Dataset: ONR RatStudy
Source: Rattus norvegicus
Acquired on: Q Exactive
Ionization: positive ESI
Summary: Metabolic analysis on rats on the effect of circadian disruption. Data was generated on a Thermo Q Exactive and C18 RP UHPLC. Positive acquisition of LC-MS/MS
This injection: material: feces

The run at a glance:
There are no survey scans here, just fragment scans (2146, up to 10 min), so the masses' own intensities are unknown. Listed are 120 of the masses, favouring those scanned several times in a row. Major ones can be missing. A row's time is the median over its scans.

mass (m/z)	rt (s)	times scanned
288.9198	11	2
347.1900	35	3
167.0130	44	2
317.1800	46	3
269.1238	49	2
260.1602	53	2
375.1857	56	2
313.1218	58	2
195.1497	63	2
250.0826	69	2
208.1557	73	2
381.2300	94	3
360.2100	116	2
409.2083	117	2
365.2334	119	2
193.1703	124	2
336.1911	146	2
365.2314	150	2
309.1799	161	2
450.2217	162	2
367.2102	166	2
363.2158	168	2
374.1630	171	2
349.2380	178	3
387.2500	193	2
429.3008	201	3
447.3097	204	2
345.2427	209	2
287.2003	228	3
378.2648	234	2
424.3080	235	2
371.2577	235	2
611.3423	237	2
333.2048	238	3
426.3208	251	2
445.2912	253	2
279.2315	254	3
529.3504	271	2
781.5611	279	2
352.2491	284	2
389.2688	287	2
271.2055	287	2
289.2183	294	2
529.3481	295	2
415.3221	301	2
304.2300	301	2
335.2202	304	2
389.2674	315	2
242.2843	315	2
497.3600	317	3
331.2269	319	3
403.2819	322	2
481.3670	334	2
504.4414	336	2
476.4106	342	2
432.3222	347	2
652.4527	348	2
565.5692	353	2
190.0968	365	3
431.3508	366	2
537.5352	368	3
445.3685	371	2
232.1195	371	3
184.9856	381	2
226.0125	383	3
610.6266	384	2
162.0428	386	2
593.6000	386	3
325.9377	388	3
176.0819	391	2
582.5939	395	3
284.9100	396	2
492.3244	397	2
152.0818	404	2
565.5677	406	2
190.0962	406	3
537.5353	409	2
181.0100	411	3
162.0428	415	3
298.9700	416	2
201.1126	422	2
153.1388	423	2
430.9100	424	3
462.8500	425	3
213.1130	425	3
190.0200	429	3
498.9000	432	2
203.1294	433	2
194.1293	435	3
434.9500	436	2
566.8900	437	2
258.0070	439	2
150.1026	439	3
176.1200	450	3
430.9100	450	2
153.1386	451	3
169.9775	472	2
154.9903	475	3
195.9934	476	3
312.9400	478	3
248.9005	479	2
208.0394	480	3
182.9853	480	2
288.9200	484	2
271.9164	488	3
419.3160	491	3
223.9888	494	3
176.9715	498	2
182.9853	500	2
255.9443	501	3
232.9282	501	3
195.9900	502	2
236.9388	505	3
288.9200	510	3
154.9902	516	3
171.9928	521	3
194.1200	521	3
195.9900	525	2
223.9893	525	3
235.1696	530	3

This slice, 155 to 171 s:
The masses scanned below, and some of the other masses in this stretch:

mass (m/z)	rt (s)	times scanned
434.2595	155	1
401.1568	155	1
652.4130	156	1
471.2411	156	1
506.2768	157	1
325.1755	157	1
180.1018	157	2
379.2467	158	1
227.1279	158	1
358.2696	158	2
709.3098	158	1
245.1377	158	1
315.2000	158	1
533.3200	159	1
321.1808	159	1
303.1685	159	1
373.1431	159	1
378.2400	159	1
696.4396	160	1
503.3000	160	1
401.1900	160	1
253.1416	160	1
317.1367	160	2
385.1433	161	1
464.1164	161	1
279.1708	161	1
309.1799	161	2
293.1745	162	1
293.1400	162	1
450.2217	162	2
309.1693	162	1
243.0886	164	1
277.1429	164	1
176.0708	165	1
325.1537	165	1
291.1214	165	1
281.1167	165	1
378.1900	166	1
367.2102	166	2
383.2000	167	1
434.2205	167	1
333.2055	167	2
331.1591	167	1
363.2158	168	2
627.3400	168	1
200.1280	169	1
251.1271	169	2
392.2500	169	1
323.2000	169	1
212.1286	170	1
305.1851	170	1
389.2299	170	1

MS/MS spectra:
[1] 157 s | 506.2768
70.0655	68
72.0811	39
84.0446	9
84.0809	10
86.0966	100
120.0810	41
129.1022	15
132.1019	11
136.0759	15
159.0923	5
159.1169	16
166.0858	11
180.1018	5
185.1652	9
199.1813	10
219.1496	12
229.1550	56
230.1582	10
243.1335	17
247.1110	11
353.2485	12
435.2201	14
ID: Low-mass fragments fit 159.1169 C12H15+, 120.0810 C8H10N+, 86.0966 C5H12N+, 84.0809 C5H10N+, 84.0446 C4H6NO+, 72.0811 C4H10N+, 70.0655 C4H8N+. Often a marker: 120.0810 (phenylalanine immonium), 86.0966 (leucine or isoleucine immonium), 70.0655 (proline immonium); isomers are possible. Formula: undetermined. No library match.

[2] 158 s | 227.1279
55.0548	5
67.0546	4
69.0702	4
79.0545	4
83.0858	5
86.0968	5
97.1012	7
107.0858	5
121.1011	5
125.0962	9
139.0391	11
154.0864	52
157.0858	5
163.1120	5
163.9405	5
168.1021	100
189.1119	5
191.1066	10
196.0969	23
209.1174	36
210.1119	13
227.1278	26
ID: C12H19O4+; most likely C12H18O4 as [M+H]+. No structure assigned. Some main peaks are unassigned, so the spectrum may be mixed.

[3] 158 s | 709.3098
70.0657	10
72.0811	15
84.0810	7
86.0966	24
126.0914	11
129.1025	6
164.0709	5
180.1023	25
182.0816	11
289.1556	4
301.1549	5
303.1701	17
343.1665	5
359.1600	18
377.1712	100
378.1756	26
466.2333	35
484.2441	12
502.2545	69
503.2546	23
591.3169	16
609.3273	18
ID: Low-mass fragments fit 86.0966 C5H12N+, 84.0810 C5H10N+, 72.0811 C4H10N+, 70.0657 C4H8N+. Often a marker: 86.0966 (leucine or isoleucine immonium); isomers are possible. Formula: undetermined. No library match.

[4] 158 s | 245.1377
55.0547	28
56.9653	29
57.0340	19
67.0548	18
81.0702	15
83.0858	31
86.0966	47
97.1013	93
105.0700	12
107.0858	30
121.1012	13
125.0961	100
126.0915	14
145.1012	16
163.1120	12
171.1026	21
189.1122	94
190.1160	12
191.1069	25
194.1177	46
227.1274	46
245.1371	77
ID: Neutral losses: H2O to 227.1274, 3 H2O to 191.1069, C6H10O5 to 83.0858. Low-mass fragments fit 171.1026 C9H15O3+, 145.1012 C11H13+, 121.1012 C9H13+, 107.0858 C8H11+, 105.0700 C8H9+, 97.1013 C7H13+, 86.0966 C5H12N+, 83.0858 C6H11+, 81.0702 C6H9+, 67.0548 C5H7+, 57.0340 C3H5O+, 55.0547 C4H7+. Often a marker: 86.0966 (leucine or isoleucine immonium); isomers are possible. Formula: undetermined. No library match.

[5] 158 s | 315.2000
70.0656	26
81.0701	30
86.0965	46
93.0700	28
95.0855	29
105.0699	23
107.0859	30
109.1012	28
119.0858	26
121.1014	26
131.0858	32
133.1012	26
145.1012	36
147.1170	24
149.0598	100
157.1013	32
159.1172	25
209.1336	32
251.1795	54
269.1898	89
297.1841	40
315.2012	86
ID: Low-mass fragments fit 121.1014 C9H13+, 109.1012 C8H13+, 107.0859 C8H11+, 105.0699 C8H9+, 95.0855 C7H11+, 93.0700 C7H9+, 86.0965 C5H12N+, 81.0701 C6H9+, 70.0656 C4H8N+. Often a marker: 86.0965 (leucine or isoleucine immonium), 70.0656 (proline immonium); isomers are possible. Formula: undetermined. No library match.

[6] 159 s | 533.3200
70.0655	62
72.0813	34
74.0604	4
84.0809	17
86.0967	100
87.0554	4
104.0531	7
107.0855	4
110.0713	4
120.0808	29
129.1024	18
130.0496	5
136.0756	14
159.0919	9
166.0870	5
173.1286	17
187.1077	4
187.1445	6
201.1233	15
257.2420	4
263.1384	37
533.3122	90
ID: Low-mass fragments fit 159.0919 C10H11N2+, 120.0808 C8H10N+, 86.0967 C5H12N+, 84.0809 C5H10N+, 72.0813 C4H10N+, 70.0655 C4H8N+. Often a marker: 120.0808 (phenylalanine immonium), 86.0967 (leucine or isoleucine immonium), 84.0809 (lysine or pipecolate immonium); isomers are possible. Candidate ion formulas, none certain: C29H45N2O7+ 0.09. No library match.

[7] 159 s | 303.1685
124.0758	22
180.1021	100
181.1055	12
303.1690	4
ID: Best ion formula, uncertain: C17H23N2O3+.
Peak assignments:
124.0758 C7H10NO+
180.1021 C10H14NO2+
303.1690 C17H23N2O3+ (precursor)

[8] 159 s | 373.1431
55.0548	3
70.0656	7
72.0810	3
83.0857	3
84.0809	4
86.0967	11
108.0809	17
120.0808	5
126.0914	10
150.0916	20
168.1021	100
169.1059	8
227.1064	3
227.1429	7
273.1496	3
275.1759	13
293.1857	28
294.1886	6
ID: Neutral losses: SO3 to 293.1857. Low-mass fragments fit 120.0808 C8H10N+, 108.0809 C7H10N+, 86.0967 C5H12N+, 70.0656 C4H8N+. Candidate ion formulas, none certain: C16H25N2O6S+ 0.12. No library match.

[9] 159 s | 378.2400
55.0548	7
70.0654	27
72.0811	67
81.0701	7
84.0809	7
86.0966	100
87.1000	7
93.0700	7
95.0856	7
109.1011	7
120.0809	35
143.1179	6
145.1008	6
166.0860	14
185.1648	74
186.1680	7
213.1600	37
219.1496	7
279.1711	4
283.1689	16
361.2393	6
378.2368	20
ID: [M+H]+ of C20H31N3O4; a weak lead is Val-Phe-Ile, CCC(C)C(NC(=O)C(Cc1ccccc1)NC(=O)C(N)C(C)C)C(=O)O or something close to it.
Peak assignments:
55.0548 C4H7+
70.0654 C4H8N+
72.0811 C4H10N+
81.0701 C6H9+
84.0809 C5H10N+
86.0966 C5H12N+
93.0700 C7H9+
95.0856 C7H11+
109.1011 C8H13+
120.0809 C8H10N+
143.1179 C7H15N2O+
145.1008 C11H13+
166.0860 C9H12NO2+
185.1648 C10H21N2O+
213.1600 C11H21N2O2+
219.1496 C13H19N2O+
283.1689 C19H23O2+
378.2368 C20H32N3O4+ (precursor)

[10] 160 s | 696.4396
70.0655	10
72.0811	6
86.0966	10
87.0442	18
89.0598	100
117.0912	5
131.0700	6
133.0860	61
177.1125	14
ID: Likely HO-PEG15-OH, OCCOCCOCCOCCOCCOCCOCCOCCOCCOCCOCCOCCOCCOCCOCCO (C30H62O16, [M+NH4]+).
Peak assignments:
87.0442 C4H7O2+
89.0598 C4H9O2+ (piece *CCOCCO)
117.0912 C6H13O2+
131.0700 C6H11O3+
133.0860 C6H13O3+ (piece *CCOCCOCCO)
177.1125 C8H17O4+ (piece *CCOCCOCCOCCO)
Candidates for C30H62O16 [M+NH4]+, with the chance of each:
HO-PEG15-OH, OCCOCCOCCOCCOCCOCCOCCOCCOCCOCCOCCOCCOCCOCCOCCO, p=88%
other, p=12%

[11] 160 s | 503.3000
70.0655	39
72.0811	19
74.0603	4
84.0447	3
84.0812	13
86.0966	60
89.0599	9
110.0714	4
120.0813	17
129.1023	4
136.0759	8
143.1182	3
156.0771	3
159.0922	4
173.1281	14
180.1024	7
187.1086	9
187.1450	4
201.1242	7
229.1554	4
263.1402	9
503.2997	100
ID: Low-mass fragments fit 120.0813 C8H10N+, 89.0599 C4H9O2+, 86.0966 C5H12N+, 84.0812 C5H10N+, 84.0447 C4H6NO+, 74.0603 C3H8NO+, 72.0811 C4H10N+, 70.0655 C4H8N+. Often a marker: 120.0813 (phenylalanine immonium), 89.0599 (polyethylene glycol unit), 86.0966 (leucine or isoleucine immonium); isomers are possible. Formula: undetermined. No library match.

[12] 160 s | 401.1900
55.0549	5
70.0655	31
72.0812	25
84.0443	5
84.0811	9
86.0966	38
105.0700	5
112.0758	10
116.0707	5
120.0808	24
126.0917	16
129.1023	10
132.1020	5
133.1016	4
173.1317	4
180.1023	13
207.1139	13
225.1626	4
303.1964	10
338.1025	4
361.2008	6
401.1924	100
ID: Low-mass fragments fit 133.1016 C10H13+, 120.0808 C8H10N+, 116.0707 C5H10NO2+, 105.0700 C8H9+, 86.0966 C5H12N+, 84.0811 C5H10N+, 84.0443 C4H6NO+, 72.0812 C4H10N+, 70.0655 C4H8N+, 55.0549 C4H7+. Often a marker: 120.0808 (phenylalanine immonium), 86.0966 (leucine or isoleucine immonium), 84.0811 (lysine or pipecolate immonium); isomers are possible. Candidate ion formulas, none certain: C22H29N2O3S+ 0.20. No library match.

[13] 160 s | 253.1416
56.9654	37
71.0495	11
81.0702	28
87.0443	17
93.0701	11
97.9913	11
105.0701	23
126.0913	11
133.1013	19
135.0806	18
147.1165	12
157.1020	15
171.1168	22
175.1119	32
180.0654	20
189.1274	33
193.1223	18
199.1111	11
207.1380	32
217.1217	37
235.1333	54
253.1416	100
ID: Neutral losses: 2 H2O to 217.1217, 3 H2O to 199.1111. Low-mass fragments fit 147.1165 C11H15+, 133.1013 C10H13+, 93.0701 C7H9+, 87.0443 C4H7O2+, 81.0702 C6H9+. Formula: undetermined. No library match.

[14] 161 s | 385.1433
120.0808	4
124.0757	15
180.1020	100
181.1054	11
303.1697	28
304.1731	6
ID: Candidate ion formulas, none certain: C17H25N2O6S+ 0.22. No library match.

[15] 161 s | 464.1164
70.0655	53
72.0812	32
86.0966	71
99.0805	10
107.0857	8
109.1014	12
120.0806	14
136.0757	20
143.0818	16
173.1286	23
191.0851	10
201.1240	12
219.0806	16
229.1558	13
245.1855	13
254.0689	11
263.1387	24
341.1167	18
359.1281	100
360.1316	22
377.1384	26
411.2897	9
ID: Low-mass fragments fit 120.0806 C8H10N+, 109.1014 C8H13+, 107.0857 C8H11+, 86.0966 C5H12N+, 72.0812 C4H10N+, 70.0655 C4H8N+. Often a marker: 86.0966 (leucine or isoleucine immonium), 70.0655 (proline immonium); isomers are possible. Formula: undetermined. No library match.

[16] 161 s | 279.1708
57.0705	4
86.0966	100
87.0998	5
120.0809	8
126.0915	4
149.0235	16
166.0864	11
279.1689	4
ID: [M+H]+ of C15H22N2O3; a weak lead is H-Leu-Phe-OH, CC(C)CC(N)C(=O)NC(Cc1ccccc1)C(=O)O or something close to it.
Peak assignments:
86.0966 C5H12N+
120.0809 C8H10N+
149.0235 C8H5O3+
166.0864 C9H12NO2+
279.1689 C15H23N2O3+ (precursor)

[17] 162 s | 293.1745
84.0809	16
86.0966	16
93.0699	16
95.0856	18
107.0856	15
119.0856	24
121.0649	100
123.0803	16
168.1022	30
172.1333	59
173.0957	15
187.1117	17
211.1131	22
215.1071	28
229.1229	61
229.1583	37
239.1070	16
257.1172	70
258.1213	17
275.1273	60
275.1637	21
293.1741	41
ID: Neutral losses: H2O to 275.1637, CH2O2 + H2O to 229.1583. Low-mass fragments fit 119.0856 C9H11+, 107.0856 C8H11+, 95.0856 C7H11+, 93.0699 C7H9+, 86.0966 C5H12N+, 84.0809 C5H10N+. Often a marker: 86.0966 (leucine or isoleucine immonium), 84.0809 (lysine or pipecolate immonium); isomers are possible. Formula: undetermined. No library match.

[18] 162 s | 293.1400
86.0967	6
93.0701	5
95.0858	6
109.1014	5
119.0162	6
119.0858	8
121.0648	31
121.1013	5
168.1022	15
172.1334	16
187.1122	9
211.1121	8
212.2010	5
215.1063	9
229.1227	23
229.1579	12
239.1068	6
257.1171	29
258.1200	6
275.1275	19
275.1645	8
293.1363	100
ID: Low-mass fragments fit 121.1013 C9H13+, 119.0858 C9H11+, 109.1014 C8H13+, 95.0858 C7H11+, 93.0701 C7H9+, 86.0967 C5H12N+. Often a marker: 86.0967 (leucine or isoleucine immonium); isomers are possible. Formula: undetermined. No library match.

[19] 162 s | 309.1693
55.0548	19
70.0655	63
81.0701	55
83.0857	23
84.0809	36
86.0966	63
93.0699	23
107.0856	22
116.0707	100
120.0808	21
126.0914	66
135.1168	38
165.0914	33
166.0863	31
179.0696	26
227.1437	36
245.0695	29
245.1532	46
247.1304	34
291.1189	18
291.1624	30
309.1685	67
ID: Neutral losses: CH2O2 + H2O to 245.1532. Low-mass fragments fit 135.1168 C10H15+, 120.0808 C8H10N+, 116.0707 C5H10NO2+, 107.0856 C8H11+, 93.0699 C7H9+, 86.0966 C5H12N+, 84.0809 C5H10N+, 83.0857 C6H11+, 81.0701 C6H9+, 70.0655 C4H8N+, 55.0548 C4H7+. Often a marker: 120.0808 (phenylalanine immonium), 86.0966 (leucine or isoleucine immonium), 84.0809 (lysine or pipecolate immonium); isomers are possible. Formula: undetermined. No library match.

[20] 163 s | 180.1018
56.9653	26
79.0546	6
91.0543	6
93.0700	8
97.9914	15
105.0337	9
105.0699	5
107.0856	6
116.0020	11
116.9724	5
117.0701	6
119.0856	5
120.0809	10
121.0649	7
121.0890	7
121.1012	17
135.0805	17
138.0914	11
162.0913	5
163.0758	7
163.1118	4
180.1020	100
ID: The ion is C10H14NO2+.
Peak assignments:
79.0546 C6H7+
91.0543 C7H7+
93.0700 C7H9+
105.0337 C7H5O+
105.0699 C8H9+
107.0856 C8H11+
117.0701 C9H9+
119.0856 C9H11+
120.0809 C8H10N+
121.0649 C8H9O+
121.0890 C8H11N+•
121.1012 C9H13+
135.0805 C9H11O+
138.0914 C8H12NO+
162.0913 C10H12NO+
163.0758 C10H11O2+
180.1020 C10H14NO2+ (precursor)

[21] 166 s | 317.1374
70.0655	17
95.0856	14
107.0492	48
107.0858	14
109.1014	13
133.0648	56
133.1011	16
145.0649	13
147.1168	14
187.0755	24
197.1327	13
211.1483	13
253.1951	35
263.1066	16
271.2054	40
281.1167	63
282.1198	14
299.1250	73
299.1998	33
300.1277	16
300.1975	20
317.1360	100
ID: Neutral losses: 2 H2O to 281.1167, 3 H2O to 263.1066. Low-mass fragments fit 147.1168 C11H15+, 133.1011 C10H13+, 109.1014 C8H13+, 107.0858 C8H11+, 95.0856 C7H11+, 70.0655 C4H8N+. Often a marker: 70.0655 (proline immonium); isomers are possible. Formula: undetermined. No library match.

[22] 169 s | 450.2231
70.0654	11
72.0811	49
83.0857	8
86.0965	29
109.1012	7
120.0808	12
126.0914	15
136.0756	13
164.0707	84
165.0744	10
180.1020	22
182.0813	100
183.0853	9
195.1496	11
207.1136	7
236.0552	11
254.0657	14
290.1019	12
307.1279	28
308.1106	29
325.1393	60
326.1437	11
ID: Best ion formula, uncertain: C22H32N3O7+. A better scan would help confirm this.
Peak assignments:
70.0654 C4H8N+
72.0811 C4H10N+
83.0857 C6H11+
86.0965 C5H12N+
109.1012 C8H13+
120.0808 C8H10N+
126.0914 C7H12NO+
136.0756 C8H10NO+
164.0707 C9H10NO2+
180.1020 C10H14NO2+
182.0813 C9H12NO3+
195.1496 C11H19N2O+
207.1136 C11H15N2O2+
236.0552 C11H10NO5+
254.0657 C11H12NO6+
290.1019 C15H16NO5+
307.1279 C15H19N2O5+
325.1393 C15H21N2O6+

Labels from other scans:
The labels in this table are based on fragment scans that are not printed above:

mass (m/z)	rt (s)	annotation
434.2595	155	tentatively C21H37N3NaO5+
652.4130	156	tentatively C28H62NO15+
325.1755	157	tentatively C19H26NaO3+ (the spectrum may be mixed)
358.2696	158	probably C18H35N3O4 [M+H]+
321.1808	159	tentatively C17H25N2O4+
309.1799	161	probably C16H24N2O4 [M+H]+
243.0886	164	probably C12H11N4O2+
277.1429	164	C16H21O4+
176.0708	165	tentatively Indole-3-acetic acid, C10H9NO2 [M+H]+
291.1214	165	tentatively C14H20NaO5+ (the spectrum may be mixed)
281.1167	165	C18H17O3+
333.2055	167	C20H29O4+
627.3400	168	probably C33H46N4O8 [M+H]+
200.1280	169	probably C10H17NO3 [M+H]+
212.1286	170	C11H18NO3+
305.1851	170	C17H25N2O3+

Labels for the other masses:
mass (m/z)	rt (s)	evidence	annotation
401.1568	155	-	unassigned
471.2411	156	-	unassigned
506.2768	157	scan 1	unassigned
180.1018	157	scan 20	C10H14NO2+
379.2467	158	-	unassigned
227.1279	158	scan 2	probably C12H18O4 [M+H]+ (the spectrum may be mixed)
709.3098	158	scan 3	unassigned
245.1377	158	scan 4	unassigned
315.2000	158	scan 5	unassigned
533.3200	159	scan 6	unassigned
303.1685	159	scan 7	tentatively C17H23N2O3+
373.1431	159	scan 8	unassigned
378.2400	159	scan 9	tentatively Val-Phe-Ile or an isomer, C20H31N3O4 [M+H]+
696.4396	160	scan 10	likely HO-PEG15-OH, C30H62O16 [M+NH4]+, usually a lab contaminant
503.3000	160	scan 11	unassigned
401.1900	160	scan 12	unassigned
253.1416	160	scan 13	unassigned
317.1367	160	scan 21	unassigned
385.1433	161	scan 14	unassigned
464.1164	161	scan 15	unassigned
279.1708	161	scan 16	tentatively H-Leu-Phe-OH or an isomer, C15H22N2O3 [M+H]+
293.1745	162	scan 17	unassigned
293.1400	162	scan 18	unassigned
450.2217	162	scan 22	tentatively C22H32N3O7+
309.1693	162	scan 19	unassigned
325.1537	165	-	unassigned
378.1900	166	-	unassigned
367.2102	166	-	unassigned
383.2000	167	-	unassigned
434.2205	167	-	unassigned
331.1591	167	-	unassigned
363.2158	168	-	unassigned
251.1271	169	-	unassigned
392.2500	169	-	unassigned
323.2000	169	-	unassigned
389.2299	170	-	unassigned